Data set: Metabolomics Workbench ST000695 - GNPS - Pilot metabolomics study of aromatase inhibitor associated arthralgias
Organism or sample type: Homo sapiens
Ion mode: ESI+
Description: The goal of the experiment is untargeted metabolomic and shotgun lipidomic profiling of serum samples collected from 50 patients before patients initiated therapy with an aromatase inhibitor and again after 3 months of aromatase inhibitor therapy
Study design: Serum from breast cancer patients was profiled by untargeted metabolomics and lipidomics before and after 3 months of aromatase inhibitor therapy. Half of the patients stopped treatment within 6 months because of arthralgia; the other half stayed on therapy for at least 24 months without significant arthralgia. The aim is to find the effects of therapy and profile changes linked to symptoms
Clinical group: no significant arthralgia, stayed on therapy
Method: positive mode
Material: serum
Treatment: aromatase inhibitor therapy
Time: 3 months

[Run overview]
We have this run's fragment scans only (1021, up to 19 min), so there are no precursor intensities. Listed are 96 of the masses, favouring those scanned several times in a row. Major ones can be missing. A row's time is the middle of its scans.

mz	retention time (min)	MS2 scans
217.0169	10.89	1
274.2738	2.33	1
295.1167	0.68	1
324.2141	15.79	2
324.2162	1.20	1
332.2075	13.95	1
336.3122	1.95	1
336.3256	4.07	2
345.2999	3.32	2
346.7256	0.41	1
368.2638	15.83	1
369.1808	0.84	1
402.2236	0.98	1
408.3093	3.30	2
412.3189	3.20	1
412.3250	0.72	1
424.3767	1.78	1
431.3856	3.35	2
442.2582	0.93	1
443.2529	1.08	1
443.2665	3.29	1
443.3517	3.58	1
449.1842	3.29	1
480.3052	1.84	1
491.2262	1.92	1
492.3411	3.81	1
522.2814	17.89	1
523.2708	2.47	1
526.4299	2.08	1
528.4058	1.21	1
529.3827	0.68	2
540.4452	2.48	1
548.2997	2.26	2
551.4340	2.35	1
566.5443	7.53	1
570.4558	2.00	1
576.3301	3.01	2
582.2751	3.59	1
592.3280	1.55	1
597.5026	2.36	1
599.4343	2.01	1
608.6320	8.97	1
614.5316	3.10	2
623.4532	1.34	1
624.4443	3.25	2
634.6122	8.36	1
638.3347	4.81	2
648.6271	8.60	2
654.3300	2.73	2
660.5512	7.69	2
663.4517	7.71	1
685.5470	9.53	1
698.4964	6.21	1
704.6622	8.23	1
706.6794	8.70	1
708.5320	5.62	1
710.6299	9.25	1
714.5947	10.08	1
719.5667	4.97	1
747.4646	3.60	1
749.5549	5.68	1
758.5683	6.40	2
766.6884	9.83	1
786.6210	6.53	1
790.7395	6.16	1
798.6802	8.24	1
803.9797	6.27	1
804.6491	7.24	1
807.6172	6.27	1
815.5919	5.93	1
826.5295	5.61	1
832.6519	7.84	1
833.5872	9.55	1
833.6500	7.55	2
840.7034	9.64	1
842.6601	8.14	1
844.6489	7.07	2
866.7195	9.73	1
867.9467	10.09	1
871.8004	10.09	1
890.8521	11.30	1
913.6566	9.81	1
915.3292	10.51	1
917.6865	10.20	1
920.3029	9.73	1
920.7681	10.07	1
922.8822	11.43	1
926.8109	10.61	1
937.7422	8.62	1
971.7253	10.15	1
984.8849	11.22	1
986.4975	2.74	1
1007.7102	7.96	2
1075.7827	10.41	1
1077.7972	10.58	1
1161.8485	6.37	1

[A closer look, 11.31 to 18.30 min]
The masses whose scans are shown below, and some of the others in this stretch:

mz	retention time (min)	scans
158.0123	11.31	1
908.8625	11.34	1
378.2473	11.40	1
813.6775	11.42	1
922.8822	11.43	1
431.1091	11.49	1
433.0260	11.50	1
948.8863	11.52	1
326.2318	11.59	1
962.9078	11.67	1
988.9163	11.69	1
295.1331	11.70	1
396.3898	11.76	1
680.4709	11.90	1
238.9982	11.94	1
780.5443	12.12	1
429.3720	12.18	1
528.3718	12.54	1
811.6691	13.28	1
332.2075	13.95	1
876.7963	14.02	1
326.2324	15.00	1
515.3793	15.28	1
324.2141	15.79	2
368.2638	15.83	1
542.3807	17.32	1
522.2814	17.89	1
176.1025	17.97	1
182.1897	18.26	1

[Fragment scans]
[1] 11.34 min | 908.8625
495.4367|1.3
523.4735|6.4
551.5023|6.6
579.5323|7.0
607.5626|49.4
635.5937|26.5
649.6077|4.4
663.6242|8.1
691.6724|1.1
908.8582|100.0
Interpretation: Lipid: TG 54:0 (C57H110O6, [M+NH4]+).
Peak formulas, by exact mass: m/z 908.8582 C57H114NO6+ (precursor); m/z 663.6242 C43H83O4+; m/z 635.5937 C41H79O4+; m/z 607.5626 C39H75O4+; m/z 579.5323 C37H71O4+; m/z 551.5023 C35H67O4+; m/z 523.4735 C33H63O4+

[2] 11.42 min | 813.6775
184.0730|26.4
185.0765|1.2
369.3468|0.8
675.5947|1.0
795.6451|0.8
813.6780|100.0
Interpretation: [M+H]+ of SM 42:2;O2, C47H93N2O6P (rule-based lipid annotation).
Peak formulas, by exact mass: m/z 813.6780 C47H94N2O6P+ (precursor); m/z 184.0730 C5H15NO4P+

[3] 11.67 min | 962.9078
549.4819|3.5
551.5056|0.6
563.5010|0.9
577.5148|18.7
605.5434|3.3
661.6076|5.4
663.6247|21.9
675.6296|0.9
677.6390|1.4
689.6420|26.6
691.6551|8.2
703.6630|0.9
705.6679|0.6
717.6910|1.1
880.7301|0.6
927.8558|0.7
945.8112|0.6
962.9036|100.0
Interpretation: triacylglycerol; TG 58:1; C61H116O6; [M+NH4]+.
Peak formulas, by exact mass: m/z 962.9036 C61H120NO6+ (precursor); m/z 691.6551 C45H87O4+; m/z 689.6420 C45H85O4+; m/z 663.6247 C43H83O4+

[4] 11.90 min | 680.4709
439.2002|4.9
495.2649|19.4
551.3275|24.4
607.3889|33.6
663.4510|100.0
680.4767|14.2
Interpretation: [M+NH4]+ of C42H63O4P; probably Tris(2,4-di-tert-butylphenyl)phosphate, CC(C)(C)c1ccc(OP(=O)(Oc2ccc(C(C)(C)C)cc2C(C)(C)C)Oc2ccc(C(C)(C)C)cc2C(C)(C)C)c(C(C)(C)C)c1 or a near isomer. Likely class: Organic phosphoric acids and derivatives.
Structure candidates for C42H63O4P [M+NH4]+, most likely first: 0.41 Tris(2,4-di-tert-butylphenyl)phosphate, CC(C)(C)c1ccc(OP(=O)(Oc2ccc(C(C)(C)C)cc2C(C)(C)C)Oc2ccc(C(C)(C)C)cc2C(C)(C)C)c(C(C)(C)C)c1; 0.04 tris(3,5-ditert-butylphenyl) phosphate, CC(C)(C)c1cc(OP(=O)(Oc2cc(C(C)(C)C)cc(C(C)(C)C)c2)Oc2cc(C(C)(C)C)cc(C(C)(C)C)c2)cc(C(C)(C)C)c1; 0.55 not listed
Peak formulas, by exact mass: m/z 680.4767 C42H67NO4P+ (precursor); m/z 663.4510 C42H64O4P+ (NH3 lost); m/z 607.3889 C38H56O4P+ (C4H11N lost); m/z 551.3275 C34H48O4P+ (C8H19N lost); m/z 495.2649 C30H40O4P+ (C12H27N lost); m/z 439.2002 C26H32O4P+

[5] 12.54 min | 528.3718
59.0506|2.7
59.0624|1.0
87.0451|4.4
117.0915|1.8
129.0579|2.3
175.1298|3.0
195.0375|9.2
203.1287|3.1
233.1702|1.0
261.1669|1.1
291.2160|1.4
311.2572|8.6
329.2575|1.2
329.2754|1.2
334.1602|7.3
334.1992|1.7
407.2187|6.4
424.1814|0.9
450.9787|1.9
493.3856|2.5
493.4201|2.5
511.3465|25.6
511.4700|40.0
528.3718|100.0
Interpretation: Tentative composition C25H54NO10+. The call may need more than this one scan.

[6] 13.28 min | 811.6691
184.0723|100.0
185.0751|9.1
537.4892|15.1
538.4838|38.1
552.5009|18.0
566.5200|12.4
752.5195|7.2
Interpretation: SM 42:3;O2, C47H91N2O6P, [M+H]+; sphingomyelin by its class-specific fragments.
Peak formulas, by exact mass: m/z 184.0723 C5H15NO4P+

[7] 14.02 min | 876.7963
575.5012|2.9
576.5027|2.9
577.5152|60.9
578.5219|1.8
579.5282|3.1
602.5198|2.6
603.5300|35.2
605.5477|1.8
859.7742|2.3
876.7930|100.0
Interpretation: triacylglycerol; TG 52:2; C55H102O6; [M+NH4]+.
Peak formulas, by exact mass: m/z 876.7930 C55H106NO6+ (precursor); m/z 577.5152 C37H69O4+; m/z 576.5027 C36H66NO4+; m/z 575.5012 C37H67O4+

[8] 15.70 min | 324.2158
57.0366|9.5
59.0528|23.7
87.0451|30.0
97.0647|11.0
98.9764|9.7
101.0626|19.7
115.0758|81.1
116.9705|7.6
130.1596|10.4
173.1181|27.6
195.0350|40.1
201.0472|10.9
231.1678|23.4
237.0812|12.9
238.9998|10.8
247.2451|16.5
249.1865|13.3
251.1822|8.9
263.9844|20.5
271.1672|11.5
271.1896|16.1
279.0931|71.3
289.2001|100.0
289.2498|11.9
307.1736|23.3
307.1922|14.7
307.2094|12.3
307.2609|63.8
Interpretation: Losses from the precursor: NH3 to 307.1922, C2H5NO2 to 249.1865. Low-mass fragments fit 130.1596 C8H20N+, 87.0451 C4H7O2+. No confident formula. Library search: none.

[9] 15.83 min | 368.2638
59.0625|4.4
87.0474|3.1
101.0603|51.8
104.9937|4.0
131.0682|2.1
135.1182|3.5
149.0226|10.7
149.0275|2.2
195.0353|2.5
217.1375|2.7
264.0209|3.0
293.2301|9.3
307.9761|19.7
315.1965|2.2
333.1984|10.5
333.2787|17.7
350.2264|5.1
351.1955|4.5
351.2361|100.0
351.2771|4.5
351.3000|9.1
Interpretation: Candidate ion formulas, none certain: C17H38NO7+ 0.49. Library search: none.

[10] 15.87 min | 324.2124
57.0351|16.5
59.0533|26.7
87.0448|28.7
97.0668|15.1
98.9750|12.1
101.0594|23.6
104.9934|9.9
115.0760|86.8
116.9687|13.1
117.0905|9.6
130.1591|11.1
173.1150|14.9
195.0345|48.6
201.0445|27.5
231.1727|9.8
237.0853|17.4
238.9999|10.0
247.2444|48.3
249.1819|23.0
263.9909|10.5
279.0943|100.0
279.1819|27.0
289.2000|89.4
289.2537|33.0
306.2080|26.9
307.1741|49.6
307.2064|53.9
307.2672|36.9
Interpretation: Losses from the precursor: C2H5NO2 to 249.1819. Low-mass fragments fit 130.1591 C8H20N+, 87.0448 C4H7O2+. No confident formula. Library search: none.

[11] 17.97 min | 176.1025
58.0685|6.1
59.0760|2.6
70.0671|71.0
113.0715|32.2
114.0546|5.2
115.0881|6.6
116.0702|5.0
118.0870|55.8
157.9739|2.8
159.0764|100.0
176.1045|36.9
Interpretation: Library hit: Citrulline; C6H13N3O3; [M+H]+; C(N)(=O)NCCCC(N)C(=O)O. Belongs to Organic acids and derivatives > Carboxylic acids and derivatives.
Peak formulas, by exact mass: m/z 176.1045 C6H14N3O3+ (precursor); m/z 159.0764 C6H11N2O3+ (NH3 lost); m/z 118.0870 C5H12NO2+ (*CCCC(N)C(=O)O); m/z 116.0702 C5H10NO2+ (*CCCC(N)C(=O)O); m/z 115.0881 C5H11N2O+ (CH3NO2 lost); m/z 114.0546 C5H8NO2+ (CH6N2O lost); m/z 113.0715 C5H9N2O+ (CH5NO2 lost)

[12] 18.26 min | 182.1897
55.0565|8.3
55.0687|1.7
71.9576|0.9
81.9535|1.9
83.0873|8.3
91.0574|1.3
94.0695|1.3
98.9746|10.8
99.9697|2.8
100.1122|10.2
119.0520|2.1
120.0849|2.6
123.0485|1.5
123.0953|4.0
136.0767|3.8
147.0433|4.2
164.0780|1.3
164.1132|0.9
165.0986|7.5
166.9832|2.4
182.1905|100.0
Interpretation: Ion formula C12H24N+; adduct and structure open.

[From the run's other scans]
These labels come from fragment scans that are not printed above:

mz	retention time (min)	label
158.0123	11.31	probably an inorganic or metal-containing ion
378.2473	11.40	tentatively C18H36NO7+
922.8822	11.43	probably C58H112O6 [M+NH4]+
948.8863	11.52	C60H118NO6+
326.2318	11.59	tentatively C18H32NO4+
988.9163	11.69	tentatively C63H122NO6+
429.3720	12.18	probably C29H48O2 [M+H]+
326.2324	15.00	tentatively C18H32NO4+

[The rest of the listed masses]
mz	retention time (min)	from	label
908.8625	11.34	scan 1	TG 54:0, C57H110O6 [M+NH4]+
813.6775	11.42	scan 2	SM 42:2;O2, C47H93N2O6P [M+H]+
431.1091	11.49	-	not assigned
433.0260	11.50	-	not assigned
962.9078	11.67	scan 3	TG 58:1, C61H116O6 [M+NH4]+
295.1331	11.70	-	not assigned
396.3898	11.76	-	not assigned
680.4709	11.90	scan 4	likely Tris(2,4-di-tert-butylphenyl)phosphate or an isomer, C42H63O4P [M+NH4]+, usually a lab contaminant
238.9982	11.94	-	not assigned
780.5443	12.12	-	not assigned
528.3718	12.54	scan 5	tentatively C25H54NO10+
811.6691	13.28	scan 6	SM 42:3;O2, C47H91N2O6P [M+H]+
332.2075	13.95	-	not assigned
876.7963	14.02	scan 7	TG 52:2, C55H102O6 [M+NH4]+
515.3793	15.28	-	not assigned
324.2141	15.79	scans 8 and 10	not assigned
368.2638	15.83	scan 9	not assigned
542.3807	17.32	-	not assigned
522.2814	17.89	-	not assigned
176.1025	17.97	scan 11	putatively Citrulline, C6H13N3O3 [M+H]+
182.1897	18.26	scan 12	probably C12H24N+